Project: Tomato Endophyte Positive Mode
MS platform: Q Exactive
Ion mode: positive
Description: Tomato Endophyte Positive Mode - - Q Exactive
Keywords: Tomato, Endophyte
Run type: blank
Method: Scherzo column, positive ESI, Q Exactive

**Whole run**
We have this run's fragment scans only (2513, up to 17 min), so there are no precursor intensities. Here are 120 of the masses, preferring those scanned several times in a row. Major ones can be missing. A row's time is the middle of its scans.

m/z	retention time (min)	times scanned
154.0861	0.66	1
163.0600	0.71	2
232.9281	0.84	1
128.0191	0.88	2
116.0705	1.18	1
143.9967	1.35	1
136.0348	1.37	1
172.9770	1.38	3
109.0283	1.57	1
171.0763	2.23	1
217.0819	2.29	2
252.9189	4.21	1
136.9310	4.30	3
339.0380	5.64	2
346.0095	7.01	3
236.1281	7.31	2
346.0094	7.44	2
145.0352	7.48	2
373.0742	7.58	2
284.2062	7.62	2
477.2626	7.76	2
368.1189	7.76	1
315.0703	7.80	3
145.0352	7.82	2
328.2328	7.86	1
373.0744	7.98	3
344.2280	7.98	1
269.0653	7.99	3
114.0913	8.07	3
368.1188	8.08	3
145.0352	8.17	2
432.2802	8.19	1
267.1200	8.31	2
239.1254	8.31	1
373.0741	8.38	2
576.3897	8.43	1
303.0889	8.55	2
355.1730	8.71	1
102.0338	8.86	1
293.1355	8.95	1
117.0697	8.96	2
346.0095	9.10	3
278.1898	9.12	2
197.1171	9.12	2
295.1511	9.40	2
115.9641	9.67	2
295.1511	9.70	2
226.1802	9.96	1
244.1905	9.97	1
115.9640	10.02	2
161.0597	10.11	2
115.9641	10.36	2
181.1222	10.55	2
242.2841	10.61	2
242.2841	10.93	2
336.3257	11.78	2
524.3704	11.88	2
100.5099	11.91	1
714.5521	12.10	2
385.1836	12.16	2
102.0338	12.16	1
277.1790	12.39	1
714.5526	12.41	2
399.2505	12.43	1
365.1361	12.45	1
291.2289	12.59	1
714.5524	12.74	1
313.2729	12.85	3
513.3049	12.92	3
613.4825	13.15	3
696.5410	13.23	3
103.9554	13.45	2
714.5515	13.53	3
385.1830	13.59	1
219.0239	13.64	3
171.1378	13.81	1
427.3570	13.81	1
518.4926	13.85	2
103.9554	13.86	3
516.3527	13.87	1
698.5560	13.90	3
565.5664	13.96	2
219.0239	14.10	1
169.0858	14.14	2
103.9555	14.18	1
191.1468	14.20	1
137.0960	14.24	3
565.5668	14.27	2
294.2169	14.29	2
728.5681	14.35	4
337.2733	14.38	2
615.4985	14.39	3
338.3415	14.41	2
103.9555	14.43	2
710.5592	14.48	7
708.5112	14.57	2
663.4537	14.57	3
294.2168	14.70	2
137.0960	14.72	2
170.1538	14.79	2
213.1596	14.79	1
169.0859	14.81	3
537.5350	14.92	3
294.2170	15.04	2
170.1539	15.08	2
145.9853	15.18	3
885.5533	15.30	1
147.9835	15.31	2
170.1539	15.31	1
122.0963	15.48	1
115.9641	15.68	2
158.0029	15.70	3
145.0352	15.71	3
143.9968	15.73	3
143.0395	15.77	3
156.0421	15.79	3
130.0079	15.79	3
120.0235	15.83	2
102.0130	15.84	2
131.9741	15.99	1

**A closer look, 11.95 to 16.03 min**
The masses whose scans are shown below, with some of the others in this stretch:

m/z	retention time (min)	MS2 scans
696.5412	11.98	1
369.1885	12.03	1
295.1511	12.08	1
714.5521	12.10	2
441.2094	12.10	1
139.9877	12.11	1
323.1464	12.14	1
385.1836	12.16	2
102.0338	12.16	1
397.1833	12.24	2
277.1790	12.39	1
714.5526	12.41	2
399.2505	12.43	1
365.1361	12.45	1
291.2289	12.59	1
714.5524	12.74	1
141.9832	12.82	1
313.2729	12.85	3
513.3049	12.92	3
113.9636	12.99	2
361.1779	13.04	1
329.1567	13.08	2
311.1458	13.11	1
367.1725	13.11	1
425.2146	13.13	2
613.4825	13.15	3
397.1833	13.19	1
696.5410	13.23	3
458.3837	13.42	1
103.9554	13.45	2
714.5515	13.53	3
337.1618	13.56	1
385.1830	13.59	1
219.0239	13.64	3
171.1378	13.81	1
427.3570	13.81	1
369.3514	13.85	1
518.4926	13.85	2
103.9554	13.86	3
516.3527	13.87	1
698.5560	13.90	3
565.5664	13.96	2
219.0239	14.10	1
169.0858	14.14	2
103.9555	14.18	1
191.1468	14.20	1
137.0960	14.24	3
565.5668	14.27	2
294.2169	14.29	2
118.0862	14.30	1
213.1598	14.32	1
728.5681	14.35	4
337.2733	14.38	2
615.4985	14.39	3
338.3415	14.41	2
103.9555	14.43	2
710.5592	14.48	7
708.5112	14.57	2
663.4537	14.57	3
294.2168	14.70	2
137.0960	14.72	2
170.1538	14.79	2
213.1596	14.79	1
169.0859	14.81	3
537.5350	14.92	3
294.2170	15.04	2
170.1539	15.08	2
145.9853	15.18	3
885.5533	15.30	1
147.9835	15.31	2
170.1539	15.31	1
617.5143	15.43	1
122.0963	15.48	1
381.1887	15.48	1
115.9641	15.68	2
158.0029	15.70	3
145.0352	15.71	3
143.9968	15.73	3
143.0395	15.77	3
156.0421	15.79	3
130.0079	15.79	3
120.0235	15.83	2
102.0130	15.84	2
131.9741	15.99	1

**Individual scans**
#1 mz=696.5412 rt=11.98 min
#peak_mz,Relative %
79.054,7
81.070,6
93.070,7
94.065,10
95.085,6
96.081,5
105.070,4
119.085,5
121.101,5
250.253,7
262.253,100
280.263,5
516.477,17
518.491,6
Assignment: A weak lead: HexCer 34:3;O2, C40H73NO8, [M+H]+. Confidence 0.56.
Assigned peaks: 79.054 C6H7+; 81.070 C6H9+; 93.070 C7H9+; 94.065 C6H8N+; 95.085 C7H11+; 96.081 C6H10N+; 105.070 C8H9+; 119.085 C9H11+; 121.101 C9H13+; 250.253 C17H32N+; 262.253 C18H32N+; 280.263 C18H34NO+; 516.477 C34H62NO2+ loss of C6H12O6

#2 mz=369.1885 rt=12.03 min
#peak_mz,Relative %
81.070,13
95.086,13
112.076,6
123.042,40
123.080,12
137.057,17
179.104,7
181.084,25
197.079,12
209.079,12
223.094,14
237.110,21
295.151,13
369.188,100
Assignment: Ion C17H30NaO7+, likely [M+Na]+ of C17H30O7; structure open. This scan alone may not settle the call. Confidence 0.81.
Assigned peaks: 81.070 C6H9+; 95.086 C7H11+; 123.042 C5H8NaO2+; 123.080 C8H11O+; 137.057 C6H10NaO2+; 179.104 C9H16NaO2+ loss of C8H14O5; 181.084 C8H14NaO3+ loss of C9H16O4; 197.079 C8H14NaO4+ loss of C9H16O3; 209.079 C9H14NaO4+ loss of C8H16O3; 223.094 C10H16NaO4+ loss of C7H14O3; 237.110 C11H18NaO4+ loss of C6H12O3; 295.151 C14H24NaO5+ loss of C3H6O2; 369.188 C17H30NaO7+ precursor

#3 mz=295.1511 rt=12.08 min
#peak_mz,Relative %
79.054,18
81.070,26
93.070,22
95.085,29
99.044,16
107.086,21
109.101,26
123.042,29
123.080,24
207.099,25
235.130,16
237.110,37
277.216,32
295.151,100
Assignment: The ion is C14H24NaO5+. This ion alone may not settle the call. Confidence 0.91.
Assigned peaks: 79.054 C6H7+; 81.070 C6H9+; 93.070 C7H9+; 95.085 C7H11+; 99.044 C5H7O2+ loss of C9H17NaO3; 107.086 C8H11+ loss of C6H13NaO5; 109.101 C8H13+ loss of C6H11NaO5; 123.042 C5H8NaO2+ loss of C9H16O3; 123.080 C8H11O+ loss of C6H13NaO4; 207.099 C10H16NaO3+ loss of C4H8O2; 235.130 C12H20NaO3+ loss of C2H4O2; 237.110 C11H18NaO4+ loss of C3H6O; 295.151 C14H24NaO5+ precursor

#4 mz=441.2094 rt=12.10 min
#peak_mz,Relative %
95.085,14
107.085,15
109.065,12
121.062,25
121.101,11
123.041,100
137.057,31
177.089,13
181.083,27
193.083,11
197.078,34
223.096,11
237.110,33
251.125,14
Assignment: Ion C20H34NaO9+, likely [M+Na]+ of C20H34O9; structure open. Confidence 0.82.
Assigned peaks: 95.085 C7H11+; 107.085 C8H11+; 109.065 C7H9O+; 121.062 C6H10NaO+; 121.101 C9H13+; 123.041 C5H8NaO2+; 137.057 C6H10NaO2+; 177.089 C9H14NaO2+; 181.083 C8H14NaO3+; 193.083 C9H14NaO3+; 197.078 C8H14NaO4+; 223.096 C12H15O4+; 237.110 C11H18NaO4+; 251.125 C12H20NaO4+ loss of C8H14O5

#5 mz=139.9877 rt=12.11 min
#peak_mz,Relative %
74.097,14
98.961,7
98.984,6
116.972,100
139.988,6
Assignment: Likely inorganic or metal-containing ion. Confidence 0.80.

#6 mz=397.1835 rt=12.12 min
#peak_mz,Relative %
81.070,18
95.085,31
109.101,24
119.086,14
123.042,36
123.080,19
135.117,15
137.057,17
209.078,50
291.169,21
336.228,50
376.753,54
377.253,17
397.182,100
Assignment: Best ion formula, uncertain: C18H30NaO8+. This spectrum alone may not be enough to confirm it. Confidence 0.61.
Assigned peaks: 81.070 C6H9+; 95.085 C7H11+; 109.101 C8H13+; 119.086 C9H11+; 123.042 C5H8NaO2+; 123.080 C8H11O+; 135.117 C10H15+; 137.057 C6H10NaO2+; 209.078 C9H14NaO4+ loss of C9H16O4; 397.182 C18H30NaO8+ precursor

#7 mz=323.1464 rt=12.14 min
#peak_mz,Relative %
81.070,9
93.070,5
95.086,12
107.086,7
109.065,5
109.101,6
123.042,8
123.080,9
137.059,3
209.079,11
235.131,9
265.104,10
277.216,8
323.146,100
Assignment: Ion C15H24NaO6+, likely [M+Na]+ of C15H24O6; structure open. Confidence 0.80.
Assigned peaks: 81.070 C6H9+; 93.070 C7H9+; 95.086 C7H11+; 107.086 C8H11+; 109.065 C7H9O+; 109.101 C8H13+; 123.042 C5H8NaO2+; 123.080 C8H11O+; 209.079 C9H14NaO4+ loss of C6H10O2; 235.131 C12H20NaO3+ loss of C3H4O3; 265.104 C12H18NaO5+ loss of C3H6O; 323.146 C15H24NaO6+ precursor

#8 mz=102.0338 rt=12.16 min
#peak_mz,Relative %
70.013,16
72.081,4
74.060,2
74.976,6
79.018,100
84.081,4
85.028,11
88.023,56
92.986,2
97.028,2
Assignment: No annotation.

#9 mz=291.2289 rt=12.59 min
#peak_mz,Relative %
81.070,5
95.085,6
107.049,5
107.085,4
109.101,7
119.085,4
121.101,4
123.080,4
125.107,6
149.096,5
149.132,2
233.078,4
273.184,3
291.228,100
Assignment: Best ion formula, uncertain: C17H32NaO2+. This ion alone may not settle the call. Confidence 0.85.
Assigned peaks: 81.070 C6H9+; 95.085 C7H11+ loss of C10H21NaO2; 107.085 C8H11+; 109.101 C8H13+ loss of C9H19NaO2; 119.085 C9H11+; 121.101 C9H13+; 123.080 C8H11O+; 149.132 C11H17+; 291.228 C17H32NaO2+ precursor

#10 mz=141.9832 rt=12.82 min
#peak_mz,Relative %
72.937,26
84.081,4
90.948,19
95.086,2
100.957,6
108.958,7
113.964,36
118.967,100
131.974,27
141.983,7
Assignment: Likely inorganic or metal-containing ion. Confidence 0.80.

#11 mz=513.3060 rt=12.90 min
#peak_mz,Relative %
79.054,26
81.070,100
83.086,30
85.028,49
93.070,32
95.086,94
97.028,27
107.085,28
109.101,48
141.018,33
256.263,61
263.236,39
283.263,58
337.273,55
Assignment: Tentatively CCCCCCCCC=CCCCCCCCC(=O)OCC(O)COC(=O)CC(O)(CC(=O)O)C(=O)O or a related isomer (C27H46O10, [M+H-H2O]+). Confidence 0.50.
Assigned peaks: 79.054 C6H7+; 81.070 C6H9+; 83.086 C6H11+; 85.028 C4H5O2+; 93.070 C7H9+; 95.086 C7H11+; 97.028 C5H5O2+; 107.085 C8H11+; 109.101 C8H13+; 141.018 C6H5O4+; 263.236 C18H31O+; 283.263 C18H35O2+; 337.273 C21H37O3+ loss of C6H8O6

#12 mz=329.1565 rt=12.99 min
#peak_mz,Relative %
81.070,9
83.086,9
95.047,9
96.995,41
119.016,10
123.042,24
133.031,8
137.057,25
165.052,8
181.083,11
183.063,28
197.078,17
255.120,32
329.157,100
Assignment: Best ion formula, uncertain: C14H26NaO7+. This ion alone may not settle the call. Confidence 0.70.
Assigned peaks: 81.070 C6H9+; 83.086 C6H11+; 95.047 C4H8NaO+; 123.042 C5H8NaO2+; 137.057 C6H10NaO2+ loss of C8H16O5; 165.052 C7H10NaO3+ loss of C7H16O4; 181.083 C8H14NaO3+ loss of C6H12O4; 183.063 C7H12NaO4+ loss of C7H14O3; 197.078 C8H14NaO4+ loss of C6H12O3; 255.120 C11H20NaO5+ loss of C3H6O2; 329.157 C14H26NaO7+ precursor

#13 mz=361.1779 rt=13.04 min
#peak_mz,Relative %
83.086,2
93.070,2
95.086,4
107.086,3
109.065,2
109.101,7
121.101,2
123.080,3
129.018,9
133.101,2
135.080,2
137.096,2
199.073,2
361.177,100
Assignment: Best ion formula, uncertain: C19H30KO4+. This ion alone may not settle the call. Confidence 0.54.
Assigned peaks: 83.086 C6H11+; 93.070 C7H9+; 95.086 C7H11+; 107.086 C8H11+; 109.065 C7H9O+; 109.101 C8H13+; 121.101 C9H13+; 123.080 C8H11O+; 129.018 C5H5O4+; 133.101 C10H13+; 135.080 C9H11O+; 137.096 C9H13O+; 199.073 C8H16KO3+ loss of C11H14O; 361.177 C19H30KO4+ precursor

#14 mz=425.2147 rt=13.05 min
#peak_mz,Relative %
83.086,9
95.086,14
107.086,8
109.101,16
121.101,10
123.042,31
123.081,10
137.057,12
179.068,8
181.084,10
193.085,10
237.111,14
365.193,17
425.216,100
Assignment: Best ion formula, uncertain: C20H34NaO8+. Confidence 0.78.
Assigned peaks: 83.086 C6H11+; 95.086 C7H11+; 107.086 C8H11+; 109.101 C8H13+; 121.101 C9H13+; 123.042 C5H8NaO2+; 123.081 C8H11O+; 137.057 C6H10NaO2+; 179.068 C8H12NaO3+; 181.084 C8H14NaO3+; 237.111 C11H18NaO4+ loss of C9H16O4; 365.193 C18H30NaO6+ loss of C2H4O2; 425.216 C20H34NaO8+ precursor

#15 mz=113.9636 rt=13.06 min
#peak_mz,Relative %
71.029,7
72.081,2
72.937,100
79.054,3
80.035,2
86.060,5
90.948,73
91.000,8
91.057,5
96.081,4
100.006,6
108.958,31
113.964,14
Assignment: Likely iron adduct ion: FeC2H4NO+. Confidence 0.97.

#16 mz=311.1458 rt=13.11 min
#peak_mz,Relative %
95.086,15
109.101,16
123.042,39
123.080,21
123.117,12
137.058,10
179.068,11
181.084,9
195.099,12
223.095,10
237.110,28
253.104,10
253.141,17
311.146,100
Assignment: Best ion formula, uncertain: C14H24NaO6+. This scan alone may not settle the call. Confidence 0.73.
Assigned peaks: 95.086 C7H11+; 109.101 C8H13+; 123.042 C5H8NaO2+ loss of C9H16O4; 123.080 C8H11O+ loss of C6H13NaO5; 123.117 C9H15+ loss of C5H9NaO6; 137.058 C6H10NaO2+ loss of C8H14O4; 179.068 C8H12NaO3+ loss of C6H12O3; 181.084 C8H14NaO3+ loss of C6H10O3; 195.099 C9H16NaO3+ loss of C5H8O3; 223.095 C10H16NaO4+ loss of C4H8O2; 237.110 C11H18NaO4+ loss of C3H6O2; 253.104 C11H18NaO5+ loss of C3H6O; 253.141 C12H22NaO4+ loss of C2H2O2; 311.146 C14H24NaO6+ precursor

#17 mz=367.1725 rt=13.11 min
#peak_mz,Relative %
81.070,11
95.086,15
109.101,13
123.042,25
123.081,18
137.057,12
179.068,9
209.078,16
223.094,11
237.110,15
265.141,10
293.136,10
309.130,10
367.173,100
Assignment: Ion C17H28NaO7+, likely [M+Na]+ of C17H28O7; structure open. Confidence 0.86.
Assigned peaks: 81.070 C6H9+; 95.086 C7H11+; 109.101 C8H13+; 123.042 C5H8NaO2+; 123.081 C8H11O+; 137.057 C6H10NaO2+; 179.068 C8H12NaO3+ loss of C9H16O4; 209.078 C9H14NaO4+ loss of C8H14O3; 223.094 C10H16NaO4+ loss of C7H12O3; 237.110 C11H18NaO4+ loss of C6H10O3; 265.141 C13H22NaO4+ loss of C4H6O3; 293.136 C14H22NaO5+ loss of C3H6O2; 309.130 C14H22NaO6+ loss of C3H6O; 367.173 C17H28NaO7+ precursor

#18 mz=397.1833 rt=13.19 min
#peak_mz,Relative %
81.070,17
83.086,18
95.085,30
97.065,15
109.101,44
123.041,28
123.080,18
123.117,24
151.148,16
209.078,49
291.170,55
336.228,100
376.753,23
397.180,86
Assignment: Small ions: 151.148 C11H19+, 123.117 C9H15+, 123.080 C8H11O+, 109.101 C8H13+, 97.065 C6H9O+, 95.085 C7H11+, 83.086 C6H11+, 81.070 C6H9+.

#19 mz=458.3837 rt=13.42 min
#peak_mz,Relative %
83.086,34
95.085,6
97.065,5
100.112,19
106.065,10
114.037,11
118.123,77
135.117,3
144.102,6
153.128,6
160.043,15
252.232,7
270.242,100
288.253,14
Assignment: Ion C26H52NO5+, likely [M+H]+ of C26H51NO5; structure open. Confidence 0.97. Likely class: Fatty Acyls.
Assigned peaks: 83.086 C6H11+; 95.085 C7H11+; 97.065 C6H9O+; 100.112 C6H14N+; 106.065 C7H8N+; 118.123 C6H16NO+; 144.102 C7H14NO2+; 153.128 C10H17O+; 252.232 C16H30NO+; 270.242 C16H32NO2+ loss of C10H20O3; 288.253 C16H34NO3+ loss of C10H18O2

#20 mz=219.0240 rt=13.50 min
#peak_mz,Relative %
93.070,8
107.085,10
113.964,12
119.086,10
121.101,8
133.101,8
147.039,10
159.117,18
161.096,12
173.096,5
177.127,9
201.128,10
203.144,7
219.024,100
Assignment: No annotation.

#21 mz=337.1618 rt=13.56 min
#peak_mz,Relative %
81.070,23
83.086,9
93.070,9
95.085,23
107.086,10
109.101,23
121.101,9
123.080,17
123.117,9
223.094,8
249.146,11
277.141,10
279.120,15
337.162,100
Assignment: Best ion formula, uncertain: C16H26NaO6+. This spectrum alone may not be enough to confirm it. Confidence 0.62.
Assigned peaks: 81.070 C6H9+; 83.086 C6H11+; 93.070 C7H9+; 95.085 C7H11+; 107.086 C8H11+; 109.101 C8H13+; 121.101 C9H13+; 123.080 C8H11O+; 123.117 C9H15+; 223.094 C10H16NaO4+ loss of C6H10O2; 249.146 C13H22NaO3+ loss of C3H4O3; 277.141 C14H22NaO4+ loss of C2H4O2; 279.120 C13H20NaO5+ loss of C3H6O; 337.162 C16H26NaO6+ precursor

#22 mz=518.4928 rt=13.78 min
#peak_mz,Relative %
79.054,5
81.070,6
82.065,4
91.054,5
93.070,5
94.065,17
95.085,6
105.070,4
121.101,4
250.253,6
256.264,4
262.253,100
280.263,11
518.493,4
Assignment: Ion C34H64NO2+, likely [M+H-H2O]+ of C34H65NO3; structure open. Confidence 0.94.
Assigned peaks: 79.054 C6H7+; 81.070 C6H9+; 82.065 C5H8N+; 91.054 C7H7+; 93.070 C7H9+; 94.065 C6H8N+; 95.085 C7H11+; 250.253 C17H32N+; 262.253 C18H32N+; 280.263 C18H34NO+; 518.493 C34H64NO2+ precursor

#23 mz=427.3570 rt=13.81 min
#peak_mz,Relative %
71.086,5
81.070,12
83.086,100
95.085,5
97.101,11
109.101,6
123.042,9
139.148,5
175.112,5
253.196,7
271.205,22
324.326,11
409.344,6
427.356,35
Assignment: The ion is C29H47O2+. Confidence 1.00.
Assigned peaks: 71.086 C5H11+; 81.070 C6H9+; 83.086 C6H11+; 95.085 C7H11+; 97.101 C7H13+; 109.101 C8H13+; 139.148 C10H19+; 175.112 C12H15O+; 271.205 C19H27O+ loss of C10H20O; 427.356 C29H47O2+ precursor

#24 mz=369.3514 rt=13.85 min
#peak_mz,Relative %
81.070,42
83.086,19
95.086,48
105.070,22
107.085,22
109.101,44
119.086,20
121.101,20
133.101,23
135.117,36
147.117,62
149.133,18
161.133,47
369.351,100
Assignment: The ion is C27H45+. Confidence 1.00. Likely class: Steroids and steroid derivatives.
Assigned peaks: 81.070 C6H9+; 83.086 C6H11+; 95.086 C7H11+; 105.070 C8H9+; 107.085 C8H11+; 109.101 C8H13+; 119.086 C9H11+; 121.101 C9H13+; 133.101 C10H13+; 135.117 C10H15+; 147.117 C11H15+; 149.133 C11H17+; 161.133 C12H17+; 369.351 C27H45+ precursor

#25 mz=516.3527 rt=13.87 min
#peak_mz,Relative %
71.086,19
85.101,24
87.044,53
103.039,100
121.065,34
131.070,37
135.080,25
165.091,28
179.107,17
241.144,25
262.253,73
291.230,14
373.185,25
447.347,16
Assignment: The ion is C27H50NO8+. Confidence 0.99.
Assigned peaks: 71.086 C5H11+; 85.101 C6H13+; 87.044 C4H7O2+; 103.039 C4H7O3+; 121.065 C8H9O+; 131.070 C6H11O3+; 135.080 C9H11O+; 165.091 C10H13O2+; 179.107 C11H15O2+; 241.144 C13H21O4+; 262.253 C18H32N+; 373.185 C18H29O8+ loss of C9H21N

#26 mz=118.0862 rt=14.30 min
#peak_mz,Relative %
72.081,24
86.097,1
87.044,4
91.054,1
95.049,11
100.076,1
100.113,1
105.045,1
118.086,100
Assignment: The ion is C5H12NO2+. Confidence 1.00.
Assigned peaks: 72.081 C4H10N+ loss of CH2O2; 87.044 C4H7O2+ loss of CH5N; 100.076 C5H10NO+ loss of H2O; 118.086 C5H12NO2+ precursor

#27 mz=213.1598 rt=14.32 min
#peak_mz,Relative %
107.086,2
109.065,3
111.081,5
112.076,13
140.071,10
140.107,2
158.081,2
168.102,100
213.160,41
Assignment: The ion is C11H21N2O2+. Confidence 1.00.
Assigned peaks: 111.081 C7H11O+ loss of C4H10N2O; 112.076 C6H10NO+ loss of C5H11NO; 140.071 C7H10NO2+ loss of C4H11N; 168.102 C9H14NO2+ loss of C2H7N; 213.160 C11H21N2O2+ precursor

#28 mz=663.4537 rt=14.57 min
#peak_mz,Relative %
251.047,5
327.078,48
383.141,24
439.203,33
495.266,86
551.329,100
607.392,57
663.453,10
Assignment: Neutral formula C42H63O4P ([M+H]+); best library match Tris(2,4-di-tert-butylphenyl)phosphate, SMILES C(C)(C)(C)c1ccc(OP(=O)(Oc2ccc(C(C)(C)C)cc2C(C)(C)C)Oc2ccc(C(C)(C)C)cc2C(C)(C)C)c(C(C)(C)C)c1.
Assigned peaks: 383.141 C22H24O4P+; 439.203 C26H32O4P+; 495.266 C30H40O4P+ loss of C12H24; 551.329 C34H48O4P+ loss of C8H16; 607.392 C38H56O4P+ loss of C4H8; 663.453 C42H64O4P+ precursor

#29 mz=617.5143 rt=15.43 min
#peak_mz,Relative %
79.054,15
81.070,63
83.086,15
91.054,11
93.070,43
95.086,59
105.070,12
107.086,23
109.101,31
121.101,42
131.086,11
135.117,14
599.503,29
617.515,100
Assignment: Best ion formula, uncertain: C39H69O5+. Confidence 0.70.
Assigned peaks: 79.054 C6H7+; 81.070 C6H9+; 83.086 C6H11+; 91.054 C7H7+; 93.070 C7H9+; 95.086 C7H11+; 105.070 C8H9+; 107.086 C8H11+; 109.101 C8H13+; 121.101 C9H13+; 131.086 C10H11+; 135.117 C10H15+; 599.503 C39H67O4+ loss of H2O; 617.515 C39H69O5+ precursor

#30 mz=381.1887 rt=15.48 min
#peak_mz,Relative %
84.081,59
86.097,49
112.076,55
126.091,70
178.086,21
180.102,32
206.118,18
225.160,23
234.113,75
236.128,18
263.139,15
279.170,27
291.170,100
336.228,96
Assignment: Small ions: 126.091 C7H12NO+, 112.076 C6H10NO+, 86.097 C5H12N+, 84.081 C5H10N+.

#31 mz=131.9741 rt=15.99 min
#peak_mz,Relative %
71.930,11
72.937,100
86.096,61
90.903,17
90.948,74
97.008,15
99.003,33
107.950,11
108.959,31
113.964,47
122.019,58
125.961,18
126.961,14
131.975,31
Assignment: Likely iron adduct ion: FeC2H6NO2+. Confidence 0.97.

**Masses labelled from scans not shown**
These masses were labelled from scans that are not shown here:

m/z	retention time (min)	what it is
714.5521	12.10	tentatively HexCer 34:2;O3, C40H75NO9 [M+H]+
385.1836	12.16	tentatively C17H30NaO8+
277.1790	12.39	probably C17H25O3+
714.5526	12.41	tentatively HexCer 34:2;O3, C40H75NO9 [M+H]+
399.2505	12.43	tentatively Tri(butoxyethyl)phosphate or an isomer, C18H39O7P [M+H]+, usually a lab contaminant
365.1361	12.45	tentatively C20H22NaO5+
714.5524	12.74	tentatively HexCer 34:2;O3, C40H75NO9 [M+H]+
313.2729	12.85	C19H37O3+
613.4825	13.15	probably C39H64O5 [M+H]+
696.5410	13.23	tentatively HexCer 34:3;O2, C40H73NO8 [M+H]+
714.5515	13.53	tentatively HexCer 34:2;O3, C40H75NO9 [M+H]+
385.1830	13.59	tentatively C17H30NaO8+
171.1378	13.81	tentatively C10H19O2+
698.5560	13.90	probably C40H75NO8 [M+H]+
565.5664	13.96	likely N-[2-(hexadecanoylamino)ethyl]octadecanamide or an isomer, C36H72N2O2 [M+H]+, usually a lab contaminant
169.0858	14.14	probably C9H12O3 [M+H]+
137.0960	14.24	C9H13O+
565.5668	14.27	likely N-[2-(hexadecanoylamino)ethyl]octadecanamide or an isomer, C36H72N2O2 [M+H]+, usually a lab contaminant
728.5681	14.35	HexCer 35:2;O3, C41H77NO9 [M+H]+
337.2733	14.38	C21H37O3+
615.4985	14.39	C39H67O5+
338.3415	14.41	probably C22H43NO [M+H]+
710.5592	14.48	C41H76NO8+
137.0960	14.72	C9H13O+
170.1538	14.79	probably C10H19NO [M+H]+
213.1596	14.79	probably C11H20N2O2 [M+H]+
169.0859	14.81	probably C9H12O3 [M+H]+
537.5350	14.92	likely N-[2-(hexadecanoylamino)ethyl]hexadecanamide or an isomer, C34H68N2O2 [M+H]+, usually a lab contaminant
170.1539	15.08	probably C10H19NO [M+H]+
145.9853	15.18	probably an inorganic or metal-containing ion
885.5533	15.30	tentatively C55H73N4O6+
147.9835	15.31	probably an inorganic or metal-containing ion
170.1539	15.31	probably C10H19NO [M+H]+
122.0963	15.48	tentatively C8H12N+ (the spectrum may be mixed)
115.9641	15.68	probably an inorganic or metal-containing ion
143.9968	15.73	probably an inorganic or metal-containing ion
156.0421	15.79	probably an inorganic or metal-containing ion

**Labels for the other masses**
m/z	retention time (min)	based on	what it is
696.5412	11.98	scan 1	tentatively HexCer 34:3;O2, C40H73NO8 [M+H]+
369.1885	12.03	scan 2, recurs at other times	probably C17H30O7 [M+Na]+ (perhaps background, or a peak's tail)
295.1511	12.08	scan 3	probably C14H24NaO5+
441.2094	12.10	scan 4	probably C20H34O9 [M+Na]+
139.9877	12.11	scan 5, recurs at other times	probably an inorganic or metal-containing ion (perhaps background, or a peak's tail)
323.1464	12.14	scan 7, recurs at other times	probably C15H24O6 [M+Na]+ (perhaps background, or a peak's tail)
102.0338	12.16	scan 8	no label
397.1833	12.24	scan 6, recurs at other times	tentatively C18H30NaO8+ (perhaps background, or a peak's tail)
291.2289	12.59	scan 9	tentatively C17H32NaO2+
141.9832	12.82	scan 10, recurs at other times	probably an inorganic or metal-containing ion (perhaps background, or a peak's tail)
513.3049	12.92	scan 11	tentatively CCCCCCCCC=CCCCCCCCC(=O)OCC(O)COC(=O)CC(O)(CC(=O)O)C(=O)O or an isomer, C27H46O10 [M+H-H2O]+
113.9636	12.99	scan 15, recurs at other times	probably an iron adduct ion (perhaps background, or a peak's tail)
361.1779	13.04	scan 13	tentatively C19H30KO4+
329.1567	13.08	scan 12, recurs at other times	tentatively C14H26NaO7+ (perhaps background, or a peak's tail)
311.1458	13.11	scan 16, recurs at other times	tentatively C14H24NaO6+ (perhaps background, or a peak's tail)
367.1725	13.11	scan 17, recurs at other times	probably C17H28O7 [M+Na]+ (perhaps background, or a peak's tail)
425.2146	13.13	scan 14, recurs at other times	tentatively C20H34NaO8+ (perhaps background, or a peak's tail)
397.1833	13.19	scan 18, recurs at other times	no label (perhaps background, or a peak's tail)
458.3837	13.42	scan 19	probably C26H51NO5 [M+H]+
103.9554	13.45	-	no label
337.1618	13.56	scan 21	tentatively C16H26NaO6+
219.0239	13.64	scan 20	no label
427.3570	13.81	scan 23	C29H47O2+
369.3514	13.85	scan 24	C27H45+
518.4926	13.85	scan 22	probably C34H65NO3 [M+H-H2O]+
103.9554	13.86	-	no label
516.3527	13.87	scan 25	C27H50NO8+
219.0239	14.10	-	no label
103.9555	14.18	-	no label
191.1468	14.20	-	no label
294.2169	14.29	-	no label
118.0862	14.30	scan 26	C5H12NO2+
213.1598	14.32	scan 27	C11H21N2O2+
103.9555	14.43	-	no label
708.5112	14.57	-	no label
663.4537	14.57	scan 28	putatively Tris(2,4-di-tert-butylphenyl)phosphate, C42H63O4P [M+H]+, usually a lab contaminant
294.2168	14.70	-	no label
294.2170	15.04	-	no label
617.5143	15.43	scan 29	tentatively C39H69O5+
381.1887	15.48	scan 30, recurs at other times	no label (perhaps background, or a peak's tail)
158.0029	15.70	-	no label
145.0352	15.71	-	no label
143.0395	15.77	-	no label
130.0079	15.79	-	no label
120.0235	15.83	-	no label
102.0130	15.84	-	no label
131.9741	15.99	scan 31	probably an iron adduct ion